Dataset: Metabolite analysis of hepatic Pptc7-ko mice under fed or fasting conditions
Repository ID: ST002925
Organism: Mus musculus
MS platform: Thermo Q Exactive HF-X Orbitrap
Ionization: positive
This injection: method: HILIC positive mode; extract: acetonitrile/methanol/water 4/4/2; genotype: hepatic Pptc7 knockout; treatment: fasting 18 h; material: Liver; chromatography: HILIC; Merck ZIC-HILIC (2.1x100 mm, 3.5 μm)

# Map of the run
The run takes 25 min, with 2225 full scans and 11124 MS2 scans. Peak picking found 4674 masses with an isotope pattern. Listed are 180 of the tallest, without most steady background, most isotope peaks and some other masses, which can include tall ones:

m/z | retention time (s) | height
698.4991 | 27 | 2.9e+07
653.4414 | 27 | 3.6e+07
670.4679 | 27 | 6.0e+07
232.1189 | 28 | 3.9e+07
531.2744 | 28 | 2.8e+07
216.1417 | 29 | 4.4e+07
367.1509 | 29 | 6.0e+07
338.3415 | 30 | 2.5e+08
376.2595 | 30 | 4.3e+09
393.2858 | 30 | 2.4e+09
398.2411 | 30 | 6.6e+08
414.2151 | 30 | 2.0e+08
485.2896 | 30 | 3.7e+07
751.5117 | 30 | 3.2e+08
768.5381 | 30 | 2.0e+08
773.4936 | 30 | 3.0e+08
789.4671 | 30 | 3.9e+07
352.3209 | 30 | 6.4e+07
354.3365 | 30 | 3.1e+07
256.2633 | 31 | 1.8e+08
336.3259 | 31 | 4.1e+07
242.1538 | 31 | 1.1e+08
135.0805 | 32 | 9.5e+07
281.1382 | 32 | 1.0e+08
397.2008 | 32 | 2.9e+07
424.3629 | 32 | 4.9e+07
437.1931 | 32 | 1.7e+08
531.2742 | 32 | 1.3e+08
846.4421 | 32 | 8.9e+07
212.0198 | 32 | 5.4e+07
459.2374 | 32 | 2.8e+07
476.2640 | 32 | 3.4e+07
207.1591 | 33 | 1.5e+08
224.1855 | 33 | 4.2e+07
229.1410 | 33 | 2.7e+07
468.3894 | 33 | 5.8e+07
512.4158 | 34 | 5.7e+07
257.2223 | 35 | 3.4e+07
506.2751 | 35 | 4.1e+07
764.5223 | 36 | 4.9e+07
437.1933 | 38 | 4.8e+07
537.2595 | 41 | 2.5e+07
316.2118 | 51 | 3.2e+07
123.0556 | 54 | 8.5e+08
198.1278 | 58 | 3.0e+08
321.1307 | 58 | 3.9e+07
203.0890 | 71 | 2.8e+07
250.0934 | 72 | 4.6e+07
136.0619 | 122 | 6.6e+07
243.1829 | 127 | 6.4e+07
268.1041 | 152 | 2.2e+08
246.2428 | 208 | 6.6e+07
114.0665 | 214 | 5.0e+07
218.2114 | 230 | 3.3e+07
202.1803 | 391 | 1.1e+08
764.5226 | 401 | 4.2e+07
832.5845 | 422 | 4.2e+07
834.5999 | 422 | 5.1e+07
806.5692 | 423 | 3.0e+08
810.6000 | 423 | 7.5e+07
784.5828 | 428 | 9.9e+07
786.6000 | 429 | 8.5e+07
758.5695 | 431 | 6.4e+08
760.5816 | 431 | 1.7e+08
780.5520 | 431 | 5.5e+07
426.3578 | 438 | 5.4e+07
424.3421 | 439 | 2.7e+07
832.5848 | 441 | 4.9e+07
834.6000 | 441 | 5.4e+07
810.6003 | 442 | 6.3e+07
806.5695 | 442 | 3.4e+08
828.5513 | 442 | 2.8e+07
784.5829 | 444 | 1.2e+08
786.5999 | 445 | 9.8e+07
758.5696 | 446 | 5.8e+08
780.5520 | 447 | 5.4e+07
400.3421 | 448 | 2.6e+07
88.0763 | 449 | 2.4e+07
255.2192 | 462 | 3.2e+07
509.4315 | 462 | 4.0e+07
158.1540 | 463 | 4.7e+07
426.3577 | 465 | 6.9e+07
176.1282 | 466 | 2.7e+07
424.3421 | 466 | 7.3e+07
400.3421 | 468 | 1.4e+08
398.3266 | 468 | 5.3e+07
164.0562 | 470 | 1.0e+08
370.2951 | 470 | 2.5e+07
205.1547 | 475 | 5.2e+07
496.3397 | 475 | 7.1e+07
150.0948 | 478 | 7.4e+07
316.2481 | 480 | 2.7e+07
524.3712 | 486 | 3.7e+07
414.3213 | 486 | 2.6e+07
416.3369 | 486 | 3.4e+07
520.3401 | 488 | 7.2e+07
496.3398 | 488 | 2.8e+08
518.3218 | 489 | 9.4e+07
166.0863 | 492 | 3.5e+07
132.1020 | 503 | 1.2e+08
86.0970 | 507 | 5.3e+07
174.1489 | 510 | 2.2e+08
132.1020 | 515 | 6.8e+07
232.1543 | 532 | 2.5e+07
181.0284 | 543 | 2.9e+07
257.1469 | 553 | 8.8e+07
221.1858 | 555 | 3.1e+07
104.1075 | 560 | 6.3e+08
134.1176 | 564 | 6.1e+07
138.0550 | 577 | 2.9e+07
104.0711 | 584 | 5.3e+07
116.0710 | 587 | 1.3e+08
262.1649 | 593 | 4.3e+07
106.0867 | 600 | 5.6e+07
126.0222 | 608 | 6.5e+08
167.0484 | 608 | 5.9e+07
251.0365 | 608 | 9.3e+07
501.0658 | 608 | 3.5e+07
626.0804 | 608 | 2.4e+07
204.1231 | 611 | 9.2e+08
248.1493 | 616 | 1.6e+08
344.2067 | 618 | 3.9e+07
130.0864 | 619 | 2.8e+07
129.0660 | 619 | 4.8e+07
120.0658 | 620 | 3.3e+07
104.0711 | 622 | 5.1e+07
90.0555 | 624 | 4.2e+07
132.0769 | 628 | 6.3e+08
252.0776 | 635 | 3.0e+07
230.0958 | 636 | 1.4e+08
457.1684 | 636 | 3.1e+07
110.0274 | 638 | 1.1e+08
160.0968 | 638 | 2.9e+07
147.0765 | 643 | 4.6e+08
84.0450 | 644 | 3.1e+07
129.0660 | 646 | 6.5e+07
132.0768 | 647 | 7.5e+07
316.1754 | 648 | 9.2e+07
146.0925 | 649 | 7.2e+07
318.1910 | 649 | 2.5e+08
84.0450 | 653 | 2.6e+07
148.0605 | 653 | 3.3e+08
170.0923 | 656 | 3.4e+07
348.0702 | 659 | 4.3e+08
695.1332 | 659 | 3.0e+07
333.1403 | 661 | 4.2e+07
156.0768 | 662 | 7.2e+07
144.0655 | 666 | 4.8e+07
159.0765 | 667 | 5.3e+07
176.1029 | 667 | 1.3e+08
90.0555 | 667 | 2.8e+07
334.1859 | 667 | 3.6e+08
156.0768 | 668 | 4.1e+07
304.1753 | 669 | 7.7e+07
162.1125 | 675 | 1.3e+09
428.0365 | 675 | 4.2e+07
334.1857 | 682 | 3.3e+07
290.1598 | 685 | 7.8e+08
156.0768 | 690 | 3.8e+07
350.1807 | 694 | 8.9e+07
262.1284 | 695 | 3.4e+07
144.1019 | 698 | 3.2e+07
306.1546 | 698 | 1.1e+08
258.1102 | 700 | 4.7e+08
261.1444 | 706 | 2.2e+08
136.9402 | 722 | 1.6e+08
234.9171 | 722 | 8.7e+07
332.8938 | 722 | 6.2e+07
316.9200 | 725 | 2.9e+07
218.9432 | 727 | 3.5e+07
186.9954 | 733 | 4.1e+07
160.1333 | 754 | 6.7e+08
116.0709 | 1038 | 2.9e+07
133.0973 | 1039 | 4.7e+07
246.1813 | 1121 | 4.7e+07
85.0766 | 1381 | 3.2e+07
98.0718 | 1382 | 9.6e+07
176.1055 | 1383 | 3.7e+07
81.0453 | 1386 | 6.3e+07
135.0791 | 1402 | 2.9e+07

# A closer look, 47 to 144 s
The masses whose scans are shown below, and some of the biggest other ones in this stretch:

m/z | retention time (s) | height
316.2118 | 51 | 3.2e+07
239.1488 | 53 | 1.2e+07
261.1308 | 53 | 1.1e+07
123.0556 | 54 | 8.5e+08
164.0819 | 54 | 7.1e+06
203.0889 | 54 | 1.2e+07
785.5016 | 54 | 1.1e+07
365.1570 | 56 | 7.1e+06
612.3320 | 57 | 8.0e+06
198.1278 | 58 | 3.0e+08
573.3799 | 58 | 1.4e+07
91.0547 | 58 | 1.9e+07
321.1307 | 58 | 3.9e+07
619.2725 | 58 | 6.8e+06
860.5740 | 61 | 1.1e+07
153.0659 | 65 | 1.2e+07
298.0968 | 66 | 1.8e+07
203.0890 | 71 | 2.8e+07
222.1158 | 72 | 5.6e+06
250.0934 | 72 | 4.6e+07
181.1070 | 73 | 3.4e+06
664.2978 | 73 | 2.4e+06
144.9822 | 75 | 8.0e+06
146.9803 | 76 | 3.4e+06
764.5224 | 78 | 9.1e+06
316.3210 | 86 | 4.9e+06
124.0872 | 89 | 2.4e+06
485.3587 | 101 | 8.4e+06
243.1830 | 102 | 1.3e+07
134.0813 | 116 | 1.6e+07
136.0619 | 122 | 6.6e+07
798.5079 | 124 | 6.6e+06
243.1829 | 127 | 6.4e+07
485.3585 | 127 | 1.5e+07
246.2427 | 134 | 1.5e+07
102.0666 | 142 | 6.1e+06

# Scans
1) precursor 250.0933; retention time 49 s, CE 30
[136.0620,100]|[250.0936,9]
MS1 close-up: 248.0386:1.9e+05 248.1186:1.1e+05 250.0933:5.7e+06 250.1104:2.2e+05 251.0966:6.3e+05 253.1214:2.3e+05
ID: Ion formula C10H12N5O3+; adduct and structure open. A better scan would help confirm this. (p = 0.90).
Annotated peaks:
136.0620 = C5H6N5+
250.0936 = C10H12N5O3+ (precursor)

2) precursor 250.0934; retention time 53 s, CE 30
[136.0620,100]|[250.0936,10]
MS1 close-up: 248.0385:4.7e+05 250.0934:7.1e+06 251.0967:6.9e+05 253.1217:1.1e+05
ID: Ion formula C10H12N5O3+; adduct and structure open. A better scan would help confirm this. (p = 0.90).
Annotated peaks:
136.0620 = C5H6N5+
250.0936 = C10H12N5O3+ (precursor)

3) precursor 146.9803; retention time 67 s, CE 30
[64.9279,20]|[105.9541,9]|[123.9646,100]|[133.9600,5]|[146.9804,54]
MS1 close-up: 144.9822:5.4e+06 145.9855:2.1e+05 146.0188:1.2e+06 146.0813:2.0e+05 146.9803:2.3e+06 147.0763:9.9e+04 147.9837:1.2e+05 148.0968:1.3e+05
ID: Reads as magnesium adduct ion (MgC2H4N2O2Cl+). (p = 0.69)

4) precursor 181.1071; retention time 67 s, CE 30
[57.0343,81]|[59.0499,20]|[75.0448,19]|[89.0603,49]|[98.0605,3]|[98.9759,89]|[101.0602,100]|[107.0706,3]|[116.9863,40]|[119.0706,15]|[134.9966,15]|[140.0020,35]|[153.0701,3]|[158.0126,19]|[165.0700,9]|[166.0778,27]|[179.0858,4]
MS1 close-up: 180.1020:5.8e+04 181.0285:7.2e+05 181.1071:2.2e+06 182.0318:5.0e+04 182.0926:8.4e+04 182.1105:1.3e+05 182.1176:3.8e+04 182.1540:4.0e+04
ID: Ion C7H17O5+, likely [M+H]+ of C7H16O5; structure open. (p = 0.99).
Annotated peaks:
57.0343 = C3H5O+
59.0499 = C3H7O+
75.0448 = C3H7O2+
89.0603 = C4H9O2+ (loss of C3H8O3)
101.0602 = C5H9O2+
119.0706 = C5H11O3+ (loss of C2H6O2)
Structure candidates for C7H16O5 [M+H]+, most likely first:
3-[2-(2-hydroxyethoxy)ethoxy]propane-1,2-diol, OCCOCCOCC(O)CO (in silico) 0.15
1,3-bis(2-hydroxyethoxy)propan-2-ol, OCCOCC(O)COCCO 0.11
2,3-bis(2-hydroxyethoxy)propan-1-ol, OCCOCC(CO)OCCO 0.04
not listed 0.70

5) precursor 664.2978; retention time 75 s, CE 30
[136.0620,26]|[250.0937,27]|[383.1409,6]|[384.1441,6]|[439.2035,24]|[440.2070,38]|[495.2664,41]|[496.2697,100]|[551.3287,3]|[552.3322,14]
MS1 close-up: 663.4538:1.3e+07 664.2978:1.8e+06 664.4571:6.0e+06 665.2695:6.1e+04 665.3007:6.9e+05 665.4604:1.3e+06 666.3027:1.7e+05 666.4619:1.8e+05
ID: Low-mass fragments fit 136.0620 C5H6N5+. Ranked ion formulas (unconfirmed): C34H42N5O9+ 0.11. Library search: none. The spectrum may be mixed.

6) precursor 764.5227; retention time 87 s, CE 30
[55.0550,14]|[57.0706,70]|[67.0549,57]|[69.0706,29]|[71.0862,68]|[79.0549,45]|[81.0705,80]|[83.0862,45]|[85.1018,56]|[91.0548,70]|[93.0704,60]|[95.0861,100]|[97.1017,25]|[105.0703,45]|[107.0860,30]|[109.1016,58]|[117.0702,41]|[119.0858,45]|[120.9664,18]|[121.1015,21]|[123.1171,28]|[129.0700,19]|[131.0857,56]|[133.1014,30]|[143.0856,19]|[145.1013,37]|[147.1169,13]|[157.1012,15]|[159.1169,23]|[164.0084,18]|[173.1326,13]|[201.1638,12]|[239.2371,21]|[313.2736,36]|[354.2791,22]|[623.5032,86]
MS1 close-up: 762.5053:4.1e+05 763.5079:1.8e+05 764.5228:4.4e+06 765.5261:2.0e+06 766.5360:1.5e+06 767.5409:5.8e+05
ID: phosphatidylethanolamine; PE 38:6; C43H74NO8P; [M+H]+.
Annotated peaks:
55.0550 = C4H7+
57.0706 = C4H9+
67.0549 = C5H7+
69.0706 = C5H9+
71.0862 = C5H11+
79.0549 = C6H7+
81.0705 = C6H9+
83.0862 = C6H11+
85.1018 = C6H13+
91.0548 = C7H7+
93.0704 = C7H9+
95.0861 = C7H11+
97.1017 = C7H13+
105.0703 = C8H9+
107.0860 = C8H11+
109.1016 = C8H13+
117.0702 = C9H9+
119.0858 = C9H11+
121.1015 = C9H13+
123.1171 = C9H15+
129.0700 = C10H9+
131.0857 = C10H11+
133.1014 = C10H13+
143.0856 = C11H11+
145.1013 = C11H13+
147.1169 = C11H15+
157.1012 = C12H13+
159.1169 = C12H15+
173.1326 = C13H17+
201.1638 = C15H21+
239.2371 = C16H31O+
354.2791 = C17H41NO4P+

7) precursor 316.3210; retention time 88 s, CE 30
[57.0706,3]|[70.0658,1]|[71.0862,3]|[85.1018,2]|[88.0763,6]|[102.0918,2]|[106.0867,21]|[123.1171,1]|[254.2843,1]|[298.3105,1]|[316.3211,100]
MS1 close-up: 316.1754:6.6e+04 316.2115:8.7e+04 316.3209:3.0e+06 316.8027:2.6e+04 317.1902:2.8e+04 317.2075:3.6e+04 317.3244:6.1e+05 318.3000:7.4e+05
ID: Ion formula C19H42NO2+; adduct and structure open. (p = 1.00).
Annotated peaks:
57.0706 = C4H9+
71.0862 = C5H11+
85.1018 = C6H13+
316.3211 = C19H42NO2+ (precursor)

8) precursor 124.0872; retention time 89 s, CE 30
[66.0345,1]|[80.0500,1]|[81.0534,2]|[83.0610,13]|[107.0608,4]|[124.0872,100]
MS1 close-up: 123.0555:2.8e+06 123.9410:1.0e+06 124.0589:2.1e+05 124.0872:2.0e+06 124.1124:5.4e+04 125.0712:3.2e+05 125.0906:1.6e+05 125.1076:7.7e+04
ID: Ion formula C6H10N3+; adduct and structure open. (p = 0.97).
Annotated peaks:
66.0345 = C4H4N+ (loss of C2H6N2)
83.0610 = C4H7N2+ (loss of C2H3N)
107.0608 = C6H7N2+ (loss of NH3)
124.0872 = C6H10N3+ (precursor)

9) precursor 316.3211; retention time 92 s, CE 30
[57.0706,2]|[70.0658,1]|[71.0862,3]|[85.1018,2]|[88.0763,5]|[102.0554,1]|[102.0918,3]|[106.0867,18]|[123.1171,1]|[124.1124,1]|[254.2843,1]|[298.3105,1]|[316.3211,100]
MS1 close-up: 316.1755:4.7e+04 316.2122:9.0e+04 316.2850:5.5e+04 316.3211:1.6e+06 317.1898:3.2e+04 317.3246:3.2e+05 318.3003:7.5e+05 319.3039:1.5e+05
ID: Ion formula C19H42NO2+; adduct and structure open. (p = 1.00).
Annotated peaks:
57.0706 = C4H9+
71.0862 = C5H11+
85.1018 = C6H13+
123.1171 = C9H15+
254.2843 = C17H36N+ (loss of C2H6O2)
316.3211 = C19H42NO2+ (precursor)

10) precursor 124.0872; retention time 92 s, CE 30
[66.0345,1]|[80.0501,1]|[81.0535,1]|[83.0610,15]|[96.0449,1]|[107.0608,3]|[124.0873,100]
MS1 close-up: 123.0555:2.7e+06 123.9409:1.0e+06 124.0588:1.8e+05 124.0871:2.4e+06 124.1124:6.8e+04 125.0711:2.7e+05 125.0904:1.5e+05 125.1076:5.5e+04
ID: Ion formula C6H10N3+; adduct and structure open. (p = 1.00). Likely class: Diazines.
Annotated peaks:
66.0345 = C4H4N+ (loss of C2H6N2)
80.0501 = C5H6N+ (loss of CH4N2)
83.0610 = C4H7N2+ (loss of C2H3N)
107.0608 = C6H7N2+ (loss of NH3)
124.0873 = C6H10N3+ (precursor)

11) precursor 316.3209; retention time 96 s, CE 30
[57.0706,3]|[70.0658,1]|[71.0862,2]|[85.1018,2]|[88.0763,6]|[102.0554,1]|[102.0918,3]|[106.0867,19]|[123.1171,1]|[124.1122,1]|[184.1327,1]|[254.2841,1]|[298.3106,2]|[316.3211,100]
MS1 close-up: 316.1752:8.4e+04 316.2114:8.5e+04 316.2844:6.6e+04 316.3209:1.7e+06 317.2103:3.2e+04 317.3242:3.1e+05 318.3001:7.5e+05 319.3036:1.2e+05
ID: Ion formula C19H42NO2+; adduct and structure open. (p = 1.00).
Annotated peaks:
57.0706 = C4H9+
71.0862 = C5H11+
85.1018 = C6H13+
123.1171 = C9H15+
298.3106 = C19H40NO+ (loss of H2O)
316.3211 = C19H42NO2+ (precursor)

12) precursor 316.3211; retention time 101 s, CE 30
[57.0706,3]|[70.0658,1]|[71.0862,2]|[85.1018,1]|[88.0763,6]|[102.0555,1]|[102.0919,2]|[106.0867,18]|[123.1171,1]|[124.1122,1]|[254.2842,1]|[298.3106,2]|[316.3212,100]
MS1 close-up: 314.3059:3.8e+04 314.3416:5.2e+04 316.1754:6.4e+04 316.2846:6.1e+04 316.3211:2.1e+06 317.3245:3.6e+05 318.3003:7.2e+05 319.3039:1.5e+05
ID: Ion formula C19H42NO2+; adduct and structure open. (p = 1.00).
Annotated peaks:
57.0706 = C4H9+
71.0862 = C5H11+
85.1018 = C6H13+
254.2842 = C17H36N+ (loss of C2H6O2)
298.3106 = C19H40NO+ (loss of H2O)
316.3212 = C19H42NO2+ (precursor)

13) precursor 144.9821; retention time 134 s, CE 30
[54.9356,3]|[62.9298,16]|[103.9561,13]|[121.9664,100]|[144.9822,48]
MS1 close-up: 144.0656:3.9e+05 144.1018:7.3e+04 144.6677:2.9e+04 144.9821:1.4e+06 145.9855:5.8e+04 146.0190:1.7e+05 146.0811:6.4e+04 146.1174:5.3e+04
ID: Reads as inorganic or metal-containing ion. (p = 0.80)

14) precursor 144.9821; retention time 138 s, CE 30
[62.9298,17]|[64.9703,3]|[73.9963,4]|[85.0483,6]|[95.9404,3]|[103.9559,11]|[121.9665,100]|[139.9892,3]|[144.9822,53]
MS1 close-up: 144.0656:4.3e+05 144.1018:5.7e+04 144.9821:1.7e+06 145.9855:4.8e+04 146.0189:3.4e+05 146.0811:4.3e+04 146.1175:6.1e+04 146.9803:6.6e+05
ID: Reads as inorganic or metal-containing ion. (p = 0.80)

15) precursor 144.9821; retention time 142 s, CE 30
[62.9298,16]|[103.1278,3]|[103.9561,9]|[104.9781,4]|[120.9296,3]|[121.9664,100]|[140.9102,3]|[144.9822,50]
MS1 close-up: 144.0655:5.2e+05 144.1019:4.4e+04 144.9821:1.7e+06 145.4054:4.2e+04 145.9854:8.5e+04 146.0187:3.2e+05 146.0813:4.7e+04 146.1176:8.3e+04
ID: Reads as inorganic or metal-containing ion. (p = 0.80)

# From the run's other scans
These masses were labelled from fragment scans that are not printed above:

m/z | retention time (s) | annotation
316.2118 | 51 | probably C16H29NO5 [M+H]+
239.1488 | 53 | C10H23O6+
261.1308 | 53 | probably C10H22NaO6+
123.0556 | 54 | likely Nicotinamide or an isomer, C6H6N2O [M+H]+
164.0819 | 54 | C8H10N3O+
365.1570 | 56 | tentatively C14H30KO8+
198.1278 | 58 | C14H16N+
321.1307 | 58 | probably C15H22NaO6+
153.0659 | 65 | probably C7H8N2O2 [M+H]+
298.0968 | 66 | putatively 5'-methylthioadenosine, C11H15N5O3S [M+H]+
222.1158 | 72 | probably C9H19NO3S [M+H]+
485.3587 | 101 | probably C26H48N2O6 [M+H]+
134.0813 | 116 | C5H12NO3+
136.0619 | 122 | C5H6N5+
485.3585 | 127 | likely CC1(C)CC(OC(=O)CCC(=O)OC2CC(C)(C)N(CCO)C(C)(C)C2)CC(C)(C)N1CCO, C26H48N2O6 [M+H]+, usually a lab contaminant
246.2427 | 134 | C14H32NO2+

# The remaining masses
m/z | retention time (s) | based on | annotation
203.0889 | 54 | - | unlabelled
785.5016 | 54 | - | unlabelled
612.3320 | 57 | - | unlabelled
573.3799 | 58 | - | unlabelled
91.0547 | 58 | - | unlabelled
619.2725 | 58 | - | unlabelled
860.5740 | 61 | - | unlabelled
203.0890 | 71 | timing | probably [M+Na]+ of the molecule that gives 181.1070 (C7H16O5)
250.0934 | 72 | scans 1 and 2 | probably C10H12N5O3+
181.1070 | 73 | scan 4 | probably C7H16O5 [M+H]+
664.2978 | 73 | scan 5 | unlabelled
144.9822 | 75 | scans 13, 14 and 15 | probably an inorganic or metal-containing ion
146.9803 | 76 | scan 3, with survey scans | probably an isotope peak of 144.9822
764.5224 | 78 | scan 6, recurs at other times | PE 38:6, C43H74NO8P [M+H]+ (perhaps background, or a peak's tail)
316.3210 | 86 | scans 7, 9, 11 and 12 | C19H42NO2+
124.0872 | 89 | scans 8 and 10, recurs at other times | C6H10N3+ (perhaps background, or a peak's tail)
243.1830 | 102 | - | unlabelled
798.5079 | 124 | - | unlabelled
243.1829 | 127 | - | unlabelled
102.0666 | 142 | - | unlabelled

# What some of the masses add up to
- At 73 s, 2 masses probably come from one molecule, C7H16O5: 181.1070 [M+H]+ and 203.0890 [M+Na]+.